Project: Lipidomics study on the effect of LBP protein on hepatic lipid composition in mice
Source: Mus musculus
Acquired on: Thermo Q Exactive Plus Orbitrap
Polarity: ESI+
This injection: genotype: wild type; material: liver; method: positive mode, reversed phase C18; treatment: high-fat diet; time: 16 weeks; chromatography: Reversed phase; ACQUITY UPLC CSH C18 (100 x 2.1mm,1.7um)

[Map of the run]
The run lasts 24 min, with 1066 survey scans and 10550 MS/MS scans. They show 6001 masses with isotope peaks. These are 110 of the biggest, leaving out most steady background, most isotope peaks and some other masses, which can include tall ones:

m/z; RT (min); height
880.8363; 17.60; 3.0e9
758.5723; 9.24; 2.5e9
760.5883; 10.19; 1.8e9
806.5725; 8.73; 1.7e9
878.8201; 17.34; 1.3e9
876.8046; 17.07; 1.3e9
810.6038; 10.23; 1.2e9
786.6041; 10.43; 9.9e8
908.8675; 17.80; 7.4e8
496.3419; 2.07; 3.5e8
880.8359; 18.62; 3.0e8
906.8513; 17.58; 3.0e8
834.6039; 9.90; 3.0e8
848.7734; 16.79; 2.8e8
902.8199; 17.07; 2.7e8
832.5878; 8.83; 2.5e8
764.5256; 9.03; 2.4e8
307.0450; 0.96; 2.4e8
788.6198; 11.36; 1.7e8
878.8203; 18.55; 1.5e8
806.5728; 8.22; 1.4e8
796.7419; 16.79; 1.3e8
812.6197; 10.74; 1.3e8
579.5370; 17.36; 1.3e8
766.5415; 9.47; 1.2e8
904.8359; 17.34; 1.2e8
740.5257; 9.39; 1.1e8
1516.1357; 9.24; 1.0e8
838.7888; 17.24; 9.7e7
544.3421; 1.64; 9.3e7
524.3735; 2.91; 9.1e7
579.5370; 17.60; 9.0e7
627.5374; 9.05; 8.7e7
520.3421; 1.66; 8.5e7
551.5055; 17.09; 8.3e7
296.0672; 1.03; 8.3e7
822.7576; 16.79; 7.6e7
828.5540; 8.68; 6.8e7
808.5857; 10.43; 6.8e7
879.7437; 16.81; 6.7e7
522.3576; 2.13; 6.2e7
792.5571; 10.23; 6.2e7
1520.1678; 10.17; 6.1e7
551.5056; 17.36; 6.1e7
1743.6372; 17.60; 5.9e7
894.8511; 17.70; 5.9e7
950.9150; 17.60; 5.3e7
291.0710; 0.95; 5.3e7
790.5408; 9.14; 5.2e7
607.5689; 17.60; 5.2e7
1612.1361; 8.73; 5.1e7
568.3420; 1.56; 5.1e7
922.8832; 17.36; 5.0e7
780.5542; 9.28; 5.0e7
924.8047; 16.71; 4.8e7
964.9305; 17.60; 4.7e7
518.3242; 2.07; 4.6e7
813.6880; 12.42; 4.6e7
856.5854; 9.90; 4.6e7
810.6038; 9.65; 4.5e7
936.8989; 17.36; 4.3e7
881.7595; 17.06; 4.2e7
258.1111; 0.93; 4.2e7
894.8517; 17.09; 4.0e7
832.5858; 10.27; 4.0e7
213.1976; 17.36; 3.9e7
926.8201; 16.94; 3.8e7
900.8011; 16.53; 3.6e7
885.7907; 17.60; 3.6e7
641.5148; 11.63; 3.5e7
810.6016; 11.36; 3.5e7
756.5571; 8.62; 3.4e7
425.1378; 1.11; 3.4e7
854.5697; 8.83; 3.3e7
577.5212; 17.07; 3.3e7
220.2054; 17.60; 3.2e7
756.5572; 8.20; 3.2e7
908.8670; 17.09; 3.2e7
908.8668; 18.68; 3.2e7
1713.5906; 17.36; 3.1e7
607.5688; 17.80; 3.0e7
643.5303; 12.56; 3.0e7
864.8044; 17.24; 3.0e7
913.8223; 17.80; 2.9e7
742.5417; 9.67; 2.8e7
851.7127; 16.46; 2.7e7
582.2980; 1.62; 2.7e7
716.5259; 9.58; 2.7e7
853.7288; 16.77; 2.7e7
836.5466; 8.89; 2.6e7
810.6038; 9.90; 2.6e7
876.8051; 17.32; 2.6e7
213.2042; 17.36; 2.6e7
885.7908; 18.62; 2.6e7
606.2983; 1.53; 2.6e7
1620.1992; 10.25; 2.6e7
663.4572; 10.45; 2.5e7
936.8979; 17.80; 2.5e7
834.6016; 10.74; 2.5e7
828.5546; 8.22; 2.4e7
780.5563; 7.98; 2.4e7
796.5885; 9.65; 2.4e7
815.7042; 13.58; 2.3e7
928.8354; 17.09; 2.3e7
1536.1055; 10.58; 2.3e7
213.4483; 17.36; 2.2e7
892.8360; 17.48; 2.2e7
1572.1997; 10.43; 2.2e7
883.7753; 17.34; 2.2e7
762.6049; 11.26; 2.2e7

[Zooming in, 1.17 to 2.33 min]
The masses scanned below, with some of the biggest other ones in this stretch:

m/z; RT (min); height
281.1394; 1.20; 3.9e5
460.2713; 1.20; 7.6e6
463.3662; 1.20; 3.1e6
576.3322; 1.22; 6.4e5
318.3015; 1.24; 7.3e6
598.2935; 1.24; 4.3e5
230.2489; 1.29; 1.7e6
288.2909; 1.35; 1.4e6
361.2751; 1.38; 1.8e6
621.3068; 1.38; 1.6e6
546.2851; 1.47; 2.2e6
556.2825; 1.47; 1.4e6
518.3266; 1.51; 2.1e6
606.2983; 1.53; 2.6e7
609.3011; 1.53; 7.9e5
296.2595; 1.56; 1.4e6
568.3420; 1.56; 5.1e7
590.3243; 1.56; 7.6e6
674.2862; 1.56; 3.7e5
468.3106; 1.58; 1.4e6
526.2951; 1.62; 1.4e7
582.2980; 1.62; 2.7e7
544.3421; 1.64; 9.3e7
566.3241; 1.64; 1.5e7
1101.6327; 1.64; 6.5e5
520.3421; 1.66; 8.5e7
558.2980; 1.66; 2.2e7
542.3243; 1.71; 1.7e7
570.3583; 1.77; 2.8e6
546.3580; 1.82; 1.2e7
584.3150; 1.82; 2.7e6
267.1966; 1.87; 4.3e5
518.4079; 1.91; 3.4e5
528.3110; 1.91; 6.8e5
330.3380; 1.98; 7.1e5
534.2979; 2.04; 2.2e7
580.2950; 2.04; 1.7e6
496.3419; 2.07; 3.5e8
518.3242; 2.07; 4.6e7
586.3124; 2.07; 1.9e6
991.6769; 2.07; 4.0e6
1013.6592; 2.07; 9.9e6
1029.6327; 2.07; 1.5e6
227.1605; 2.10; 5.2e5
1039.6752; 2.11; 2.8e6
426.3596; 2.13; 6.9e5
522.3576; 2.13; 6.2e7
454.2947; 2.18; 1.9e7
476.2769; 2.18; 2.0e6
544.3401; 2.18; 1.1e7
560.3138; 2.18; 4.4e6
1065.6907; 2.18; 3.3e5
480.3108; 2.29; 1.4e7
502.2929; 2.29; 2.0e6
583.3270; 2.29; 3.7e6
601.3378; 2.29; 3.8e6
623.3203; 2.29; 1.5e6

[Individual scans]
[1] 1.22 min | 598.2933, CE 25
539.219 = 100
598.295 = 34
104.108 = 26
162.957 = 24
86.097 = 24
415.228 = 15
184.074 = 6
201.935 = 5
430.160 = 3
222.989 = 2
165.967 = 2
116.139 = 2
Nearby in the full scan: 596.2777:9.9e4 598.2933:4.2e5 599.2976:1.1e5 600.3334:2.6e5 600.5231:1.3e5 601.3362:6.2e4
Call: By mass alone: 104.108 C5H14NO+, 86.097 C5H12N+. Possible markers: 104.108 (choline).

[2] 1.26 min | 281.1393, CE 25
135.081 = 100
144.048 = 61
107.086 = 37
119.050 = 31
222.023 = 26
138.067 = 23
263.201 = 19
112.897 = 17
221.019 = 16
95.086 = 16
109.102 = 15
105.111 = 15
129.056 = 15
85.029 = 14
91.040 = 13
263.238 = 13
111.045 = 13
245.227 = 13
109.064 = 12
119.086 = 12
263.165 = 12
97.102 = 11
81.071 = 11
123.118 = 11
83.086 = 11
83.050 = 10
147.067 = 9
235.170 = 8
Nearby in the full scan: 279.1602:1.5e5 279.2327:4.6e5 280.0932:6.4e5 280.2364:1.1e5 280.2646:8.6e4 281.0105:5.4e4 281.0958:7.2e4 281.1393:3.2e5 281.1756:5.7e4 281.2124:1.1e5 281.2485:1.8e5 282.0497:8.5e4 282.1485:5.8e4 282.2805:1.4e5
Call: Best ion formula, uncertain: C15H21O5+. (p = 0.84) The spectrum may be mixed.
Peaks:
- 81.071: C6H9+
- 83.050: C5H7O+
- 83.086: C6H11+
- 85.029: C4H5O2+
- 91.040: C3H7O3+
- 95.086: C7H11+
- 97.102: C7H13+
- 107.086: C8H11+
- 109.102: C8H13+
- 111.045: C6H7O2+
- 119.050: C8H7O+
- 119.086: C9H11+
- 123.118: C9H15+
- 129.056: C6H9O3+
- 135.081: C9H11O+
- 147.067: C6H11O4+

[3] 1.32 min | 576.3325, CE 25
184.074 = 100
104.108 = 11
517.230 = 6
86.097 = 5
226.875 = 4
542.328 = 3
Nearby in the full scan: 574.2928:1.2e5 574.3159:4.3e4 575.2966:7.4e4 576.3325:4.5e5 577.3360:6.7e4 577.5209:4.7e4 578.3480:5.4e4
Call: Likely formula C28H50NO9P ([M+H]+, ion C28H51NO9P+). (p = 0.93).
Peaks:
- 86.097: C5H12N+
- 104.108: C5H14NO+
- 184.074: C5H15NO4P+

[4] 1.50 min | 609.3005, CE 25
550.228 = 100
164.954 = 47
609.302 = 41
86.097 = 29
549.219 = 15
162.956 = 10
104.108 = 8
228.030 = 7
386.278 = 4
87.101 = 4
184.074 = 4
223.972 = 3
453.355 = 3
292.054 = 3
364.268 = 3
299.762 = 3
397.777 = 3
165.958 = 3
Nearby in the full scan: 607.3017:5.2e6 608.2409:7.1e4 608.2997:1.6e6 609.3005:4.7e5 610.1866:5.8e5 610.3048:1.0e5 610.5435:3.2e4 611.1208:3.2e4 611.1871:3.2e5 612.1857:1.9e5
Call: Mass differences fit C3H9N to 550.228. By mass alone: 104.108 C5H14NO+, 86.097 C5H12N+.

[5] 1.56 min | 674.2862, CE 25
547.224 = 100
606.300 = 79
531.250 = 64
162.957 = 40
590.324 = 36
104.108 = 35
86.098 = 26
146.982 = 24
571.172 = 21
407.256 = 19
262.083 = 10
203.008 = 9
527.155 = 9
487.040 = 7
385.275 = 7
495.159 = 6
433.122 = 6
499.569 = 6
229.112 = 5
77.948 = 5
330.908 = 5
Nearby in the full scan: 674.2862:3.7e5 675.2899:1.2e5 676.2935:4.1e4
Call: By mass alone: 104.108 C5H14NO+, 86.098 C5H12N+. Possible markers: 104.108 (choline), 86.098 (leucine or isoleucine immonium).

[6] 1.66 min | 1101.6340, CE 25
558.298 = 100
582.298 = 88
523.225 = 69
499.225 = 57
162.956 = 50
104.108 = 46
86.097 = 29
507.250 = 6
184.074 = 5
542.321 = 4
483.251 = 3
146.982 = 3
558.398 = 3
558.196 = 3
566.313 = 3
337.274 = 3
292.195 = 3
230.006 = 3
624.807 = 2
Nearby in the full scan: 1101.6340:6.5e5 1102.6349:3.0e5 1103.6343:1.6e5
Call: By mass alone: 104.108 C5H14NO+, 86.097 C5H12N+. Possible markers: 104.108 (choline).

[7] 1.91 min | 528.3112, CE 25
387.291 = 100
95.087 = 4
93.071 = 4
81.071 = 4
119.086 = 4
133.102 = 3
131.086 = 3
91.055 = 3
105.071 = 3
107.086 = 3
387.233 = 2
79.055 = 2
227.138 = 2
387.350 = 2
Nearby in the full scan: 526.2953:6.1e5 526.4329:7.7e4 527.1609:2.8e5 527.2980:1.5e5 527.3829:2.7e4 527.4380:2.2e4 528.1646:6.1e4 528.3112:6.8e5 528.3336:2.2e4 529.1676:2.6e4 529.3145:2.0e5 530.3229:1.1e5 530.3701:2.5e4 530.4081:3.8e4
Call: LPE 22:5, C27H46NO7P, [M+H]+; lysophosphatidylethanolamine by its class-specific fragments.
Peaks:
- 93.071: C7H9+
- 95.087: C7H11+

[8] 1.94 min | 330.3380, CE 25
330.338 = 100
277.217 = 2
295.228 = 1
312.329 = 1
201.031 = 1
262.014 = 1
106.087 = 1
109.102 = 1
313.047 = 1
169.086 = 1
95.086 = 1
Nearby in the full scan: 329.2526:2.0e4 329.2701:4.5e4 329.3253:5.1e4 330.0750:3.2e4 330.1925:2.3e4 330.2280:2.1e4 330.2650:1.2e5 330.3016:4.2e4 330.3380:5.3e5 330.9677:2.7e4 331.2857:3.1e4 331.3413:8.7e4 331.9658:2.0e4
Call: Best ion formula, uncertain: C20H44NO2+.

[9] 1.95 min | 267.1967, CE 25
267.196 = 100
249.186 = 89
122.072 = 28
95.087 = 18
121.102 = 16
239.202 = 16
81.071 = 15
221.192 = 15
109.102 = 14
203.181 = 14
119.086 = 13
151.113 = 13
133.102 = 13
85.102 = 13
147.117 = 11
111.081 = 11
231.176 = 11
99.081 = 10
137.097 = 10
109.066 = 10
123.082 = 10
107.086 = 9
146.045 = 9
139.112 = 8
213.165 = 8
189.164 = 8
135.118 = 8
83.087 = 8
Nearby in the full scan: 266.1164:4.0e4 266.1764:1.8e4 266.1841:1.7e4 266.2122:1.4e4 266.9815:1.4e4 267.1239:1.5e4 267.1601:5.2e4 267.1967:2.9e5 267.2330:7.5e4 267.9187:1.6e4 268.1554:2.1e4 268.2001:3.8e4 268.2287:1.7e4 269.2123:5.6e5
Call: Ion formula C16H27O3+; adduct and structure open. (p = 1.00).
Peaks:
- 81.071: C6H9+
- 83.087: C6H11+
- 85.102: C6H13+
- 95.087: C7H11+
- 99.081: C6H11O+
- 107.086: C8H11+
- 109.066: C7H9O+
- 109.102: C8H13+
- 111.081: C7H11O+
- 119.086: C9H11+
- 121.102: C9H13+
- 123.082: C8H11O+
- 133.102: C10H13+
- 135.118: C10H15+
- 137.097: C9H13O+
- 139.112: C9H15O+
- 147.117: C11H15+
- 151.113: C10H15O+
- 203.181: C15H23+
- 213.165: C16H21+
- 221.192: C15H25O+
- 231.176: C16H23O+
- 239.202: C15H27O2+
- 267.196: C16H27O3+ (precursor)

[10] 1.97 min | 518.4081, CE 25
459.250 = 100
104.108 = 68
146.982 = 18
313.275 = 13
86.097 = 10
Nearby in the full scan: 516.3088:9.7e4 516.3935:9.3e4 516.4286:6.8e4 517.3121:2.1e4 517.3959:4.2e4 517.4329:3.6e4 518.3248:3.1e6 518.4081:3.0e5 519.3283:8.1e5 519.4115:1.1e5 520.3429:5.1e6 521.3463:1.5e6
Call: Best ion formula, uncertain: C28H56NO7+. The spectrum may be mixed.

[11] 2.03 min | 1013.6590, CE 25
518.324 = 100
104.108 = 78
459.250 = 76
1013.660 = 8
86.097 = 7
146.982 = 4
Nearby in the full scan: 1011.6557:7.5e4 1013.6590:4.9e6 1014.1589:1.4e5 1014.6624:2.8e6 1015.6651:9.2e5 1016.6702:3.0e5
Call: Ion formula C48H100N2NaO14P2+; adduct and structure open. (p = 0.99). Class: Glycerophospholipids.
Peaks:
- 86.097: C5H12N+
- 104.108: C5H14NO+
- 1013.660: C48H100N2NaO14P2+ (precursor)

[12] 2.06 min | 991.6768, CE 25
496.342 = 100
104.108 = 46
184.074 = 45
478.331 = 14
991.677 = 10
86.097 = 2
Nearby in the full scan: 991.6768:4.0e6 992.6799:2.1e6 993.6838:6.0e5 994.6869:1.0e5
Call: Appears at about the same time as scan 11, and together they fit one molecule, C48H100N2O14P2, as [M+Na]+ there and [M+H]+ here. That would make the ion C48H101N2O14P2+.
Peaks:
- 104.108: C5H14NO+
- 184.074: C5H15NO4P+
- 478.331: C24H49NO6P+
- 991.677: C48H101N2O14P2+ (precursor)

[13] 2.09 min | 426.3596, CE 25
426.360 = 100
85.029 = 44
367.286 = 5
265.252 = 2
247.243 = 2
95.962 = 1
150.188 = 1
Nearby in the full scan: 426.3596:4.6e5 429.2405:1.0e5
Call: Ion formula C25H48NO4+; adduct and structure open. (p = 1.00).
Peaks:
- 85.029: C4H5O2+
- 367.286: C22H39O4+
- 426.360: C25H48NO4+ (precursor)

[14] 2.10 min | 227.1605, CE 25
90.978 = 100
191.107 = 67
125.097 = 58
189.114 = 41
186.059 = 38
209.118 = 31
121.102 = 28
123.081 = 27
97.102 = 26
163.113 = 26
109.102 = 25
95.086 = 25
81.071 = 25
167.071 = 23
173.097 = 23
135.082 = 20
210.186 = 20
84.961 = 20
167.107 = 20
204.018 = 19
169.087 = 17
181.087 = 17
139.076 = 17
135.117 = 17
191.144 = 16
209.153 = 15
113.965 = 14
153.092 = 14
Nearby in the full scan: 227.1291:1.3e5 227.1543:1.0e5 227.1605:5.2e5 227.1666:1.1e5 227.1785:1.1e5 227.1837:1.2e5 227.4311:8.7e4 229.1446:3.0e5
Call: By mass alone: 121.102 C9H13+, 109.102 C8H13+, 97.102 C7H13+, 95.086 C7H11+, 81.071 C6H9+. The spectrum may be mixed.

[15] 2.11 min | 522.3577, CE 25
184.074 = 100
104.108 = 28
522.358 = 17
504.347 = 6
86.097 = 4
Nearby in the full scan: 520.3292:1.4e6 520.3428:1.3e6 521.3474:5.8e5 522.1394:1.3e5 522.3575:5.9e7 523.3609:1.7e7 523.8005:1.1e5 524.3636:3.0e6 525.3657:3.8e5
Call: lysophosphatidylcholine; LPC 18:1; C26H52NO7P; [M+H]+.
Peaks:
- 104.108: C5H14NO+
- 184.074: C5H15NO4P+
- 504.347: C26H51NO6P+
- 522.358: C26H53NO7P+ (precursor)

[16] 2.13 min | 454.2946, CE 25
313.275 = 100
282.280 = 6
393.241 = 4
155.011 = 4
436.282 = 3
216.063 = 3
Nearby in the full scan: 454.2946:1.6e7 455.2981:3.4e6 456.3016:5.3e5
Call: Fragments are those of a lysophosphatidylethanolamine. Mass fits LPE 16:0, C21H44NO7P, as [M+H]+. The spectrum gives chain length, not branching or attachment site.
Peaks:
- 155.011: C3H8O5P+

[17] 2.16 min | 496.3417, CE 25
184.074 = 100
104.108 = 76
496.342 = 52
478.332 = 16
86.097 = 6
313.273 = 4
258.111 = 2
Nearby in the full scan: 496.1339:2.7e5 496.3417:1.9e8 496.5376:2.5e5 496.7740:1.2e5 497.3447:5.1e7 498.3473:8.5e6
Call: [M+H]+ of LPC 16:0, C24H50NO7P (rule-based lipid annotation).
Peaks:
- 86.097: C5H12N+
- 104.108: C5H14NO+
- 184.074: C5H15NO4P+
- 478.332: C24H49NO6P+
- 496.342: C24H51NO7P+ (precursor)

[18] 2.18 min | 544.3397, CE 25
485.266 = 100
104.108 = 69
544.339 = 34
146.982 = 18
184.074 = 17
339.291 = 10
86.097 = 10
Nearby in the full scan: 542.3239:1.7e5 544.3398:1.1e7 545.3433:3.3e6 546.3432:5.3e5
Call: Elutes with scan 15, and together they fit one molecule, C26H52NO7P, as [M+H]+ there and [M+Na]+ here. That would make the ion C26H52NNaO7P+.
Peaks:
- 86.097: C5H12N+
- 104.108: C5H14NO+
- 146.982: C2H5NaO4P+
- 339.291: C19H40NaO3+
- 485.266: C23H43NaO7P+
- 544.339: C26H52NNaO7P+ (precursor)

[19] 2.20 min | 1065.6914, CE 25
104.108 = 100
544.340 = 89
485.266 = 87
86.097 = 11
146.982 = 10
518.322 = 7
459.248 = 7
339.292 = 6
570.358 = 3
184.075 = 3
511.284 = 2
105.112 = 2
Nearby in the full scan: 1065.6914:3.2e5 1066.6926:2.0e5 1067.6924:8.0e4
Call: Elutes with scan 15, and together they fit one molecule, C26H52NO7P, as [M+H]+ there and [2M+Na]+ here. So this ion is probably C52H104N2NaO14P2+.
Peaks:
- 86.097: C5H12N+
- 104.108: C5H14NO+
- 146.982: C2H5NaO4P+

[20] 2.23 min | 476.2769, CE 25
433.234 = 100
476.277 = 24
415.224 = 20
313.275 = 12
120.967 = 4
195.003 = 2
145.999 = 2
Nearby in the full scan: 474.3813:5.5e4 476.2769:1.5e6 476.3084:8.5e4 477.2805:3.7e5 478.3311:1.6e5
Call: Comes out with scan 16, and together they fit one molecule, C21H44NO7P, as [M+H]+ there and [M+Na]+ here. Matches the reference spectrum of LPE 16:0: C21H44NO7P, ion [M+Na]+.
Peaks:
- 145.999: C2H6NNaO3P+
- 415.224: C19H37NaO6P+
- 433.234: C19H39NaO7P+
- 476.277: C21H44NNaO7P+ (precursor)

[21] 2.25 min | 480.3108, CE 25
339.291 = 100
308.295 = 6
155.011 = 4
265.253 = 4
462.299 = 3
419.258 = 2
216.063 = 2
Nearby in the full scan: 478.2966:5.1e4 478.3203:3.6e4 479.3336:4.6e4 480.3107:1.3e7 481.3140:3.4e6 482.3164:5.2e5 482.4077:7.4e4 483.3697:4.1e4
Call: LPE 18:1, C23H46NO7P, [M+H]+; lysophosphatidylethanolamine by its class-specific fragments.
Peaks:
- 155.011: C3H8O5P+

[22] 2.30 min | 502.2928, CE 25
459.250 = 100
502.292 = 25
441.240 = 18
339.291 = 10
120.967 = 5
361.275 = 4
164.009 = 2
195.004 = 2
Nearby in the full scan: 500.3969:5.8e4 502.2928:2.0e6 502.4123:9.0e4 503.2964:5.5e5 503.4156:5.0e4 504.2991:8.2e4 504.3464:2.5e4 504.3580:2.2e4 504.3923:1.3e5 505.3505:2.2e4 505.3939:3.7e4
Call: Elutes with scan 21, and the two masses fit one molecule, C23H46NO7P, as [M+H]+ there and [M+Na]+ here. C23H46NO7P, seen as [M+Na]+: LPE 18:1.
Peaks:
- 195.004: C3H9NaO6P+
- 361.275: C21H38NaO3+
- 441.240: C21H39NaO6P+
- 502.292: C23H46NNaO7P+ (precursor)

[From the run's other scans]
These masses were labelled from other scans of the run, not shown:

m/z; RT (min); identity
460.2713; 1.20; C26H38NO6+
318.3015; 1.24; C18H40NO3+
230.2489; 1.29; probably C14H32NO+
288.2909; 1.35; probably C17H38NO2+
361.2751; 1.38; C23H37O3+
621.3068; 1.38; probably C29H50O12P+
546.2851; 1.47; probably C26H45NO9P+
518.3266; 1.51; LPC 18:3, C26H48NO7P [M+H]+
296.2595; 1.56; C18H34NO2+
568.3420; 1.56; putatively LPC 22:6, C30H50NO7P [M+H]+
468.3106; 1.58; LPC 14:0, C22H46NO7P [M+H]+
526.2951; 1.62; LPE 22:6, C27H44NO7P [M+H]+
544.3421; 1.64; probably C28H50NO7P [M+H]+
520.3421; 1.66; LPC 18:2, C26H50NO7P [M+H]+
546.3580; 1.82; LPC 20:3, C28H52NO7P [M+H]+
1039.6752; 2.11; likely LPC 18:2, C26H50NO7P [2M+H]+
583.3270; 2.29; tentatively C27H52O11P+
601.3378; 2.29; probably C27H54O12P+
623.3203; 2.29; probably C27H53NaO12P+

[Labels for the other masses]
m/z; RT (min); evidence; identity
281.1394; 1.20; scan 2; tentatively C15H21O5+ (the spectrum may be mixed)
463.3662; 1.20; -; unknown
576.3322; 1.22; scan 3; probably C28H50NO9P [M+H]+
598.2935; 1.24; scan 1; unknown
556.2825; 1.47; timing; probably [M+K]+ of the molecule that gives 518.3266 (LPC 18:3)
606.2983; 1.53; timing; probably [M+K]+ of the molecule that gives 568.3420 (putatively LPC 22:6)
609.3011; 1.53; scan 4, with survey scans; probably an isotope peak of 606.2983
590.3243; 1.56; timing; probably [M+Na]+ of the molecule that gives 568.3420 (putatively LPC 22:6)
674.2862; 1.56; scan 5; unknown
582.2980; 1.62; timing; probably [M+K]+ of the molecule that gives 544.3421 (C28H50NO7P)
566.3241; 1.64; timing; probably [M+Na]+ of the molecule that gives 544.3421 (C28H50NO7P)
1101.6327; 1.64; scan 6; unknown
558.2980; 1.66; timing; probably [M+K]+ of the molecule that gives 520.3421 (LPC 18:2)
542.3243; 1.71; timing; probably [M+Na]+ of the molecule that gives 520.3421 (LPC 18:2)
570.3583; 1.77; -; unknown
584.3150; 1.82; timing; probably [M+K]+ of the molecule that gives 546.3580 (LPC 20:3)
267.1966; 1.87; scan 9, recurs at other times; C16H27O3+ (perhaps background, or a peak's tail)
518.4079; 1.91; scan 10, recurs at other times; tentatively C28H56NO7+ (the spectrum may be mixed) (perhaps background, or a peak's tail)
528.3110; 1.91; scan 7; LPE 22:5, C27H46NO7P [M+H]+
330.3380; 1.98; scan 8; tentatively C20H44NO2+
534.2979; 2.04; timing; probably [M+K]+ of the molecule that gives 496.3419 (LPC 16:0)
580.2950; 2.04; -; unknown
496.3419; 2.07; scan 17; LPC 16:0, C24H50NO7P [M+H]+
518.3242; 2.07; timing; probably [M+Na]+ of the molecule that gives 496.3419 (LPC 16:0)
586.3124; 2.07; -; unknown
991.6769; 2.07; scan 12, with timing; probably [2M+H]+ of the molecule that gives 496.3419 (LPC 16:0)
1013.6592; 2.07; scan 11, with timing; probably [2M+Na]+ of the molecule that gives 496.3419 (LPC 16:0)
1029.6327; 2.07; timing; probably [2M+K]+ of the molecule that gives 496.3419 (LPC 16:0)
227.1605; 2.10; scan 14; unknown
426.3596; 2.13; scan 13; C25H48NO4+
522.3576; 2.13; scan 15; LPC 18:1, C26H52NO7P [M+H]+
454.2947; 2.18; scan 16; LPE 16:0, C21H44NO7P [M+H]+
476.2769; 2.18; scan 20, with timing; probably [M+Na]+ of the molecule that gives 454.2947 (LPE 16:0)
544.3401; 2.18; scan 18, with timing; probably [M+Na]+ of the molecule that gives 522.3576 (LPC 18:1)
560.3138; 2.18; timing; probably [M+K]+ of the molecule that gives 522.3576 (LPC 18:1)
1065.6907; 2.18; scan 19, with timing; probably [2M+Na]+ of the molecule that gives 522.3576 (LPC 18:1)
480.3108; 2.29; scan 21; LPE 18:1, C23H46NO7P [M+H]+
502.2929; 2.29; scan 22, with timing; probably [M+Na]+ of the molecule that gives 480.3108 (LPE 18:1)

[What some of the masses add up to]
- At 1.51 min, 2 masses probably come from one molecule, LPC 18:3 (C26H48NO7P): 518.3266 [M+H]+ and 556.2825 [M+K]+.
- At 1.56 min, 3 masses probably come from one molecule, putatively LPC 22:6 (C30H50NO7P): 568.3420 [M+H]+, 590.3243 [M+Na]+ and 606.2983 [M+K]+.
- At 1.64 min, 3 masses probably come from one molecule, C28H50NO7P: 544.3421 [M+H]+, 566.3241 [M+Na]+ and 582.2980 [M+K]+.
- At 1.66 min, 3 masses probably come from one molecule, LPC 18:2 (C26H50NO7P): 520.3421 [M+H]+, 542.3243 [M+Na]+ and 558.2980 [M+K]+.
- At 1.82 min, 2 masses probably come from one molecule, LPC 20:3 (C28H52NO7P): 546.3580 [M+H]+ and 584.3150 [M+K]+.
- At 2.07 min, 6 masses probably come from one molecule, LPC 16:0 (C24H50NO7P): 496.3419 [M+H]+, 518.3242 [M+Na]+, 534.2979 [M+K]+, 991.6769 [2M+H]+, 1013.6592 [2M+Na]+ and 1029.6327 [2M+K]+.
- At 2.13 min, 4 masses probably come from one molecule, LPC 18:1 (C26H52NO7P): 522.3576 [M+H]+, 544.3401 [M+Na]+, 560.3138 [M+K]+ and 1065.6907 [2M+Na]+.
- At 2.18 min, 2 masses probably come from one molecule, LPE 16:0 (C21H44NO7P): 454.2947 [M+H]+ and 476.2769 [M+Na]+.
- At 2.29 min, 2 masses probably come from one molecule, LPE 18:1 (C23H46NO7P): 480.3108 [M+H]+ and 502.2929 [M+Na]+.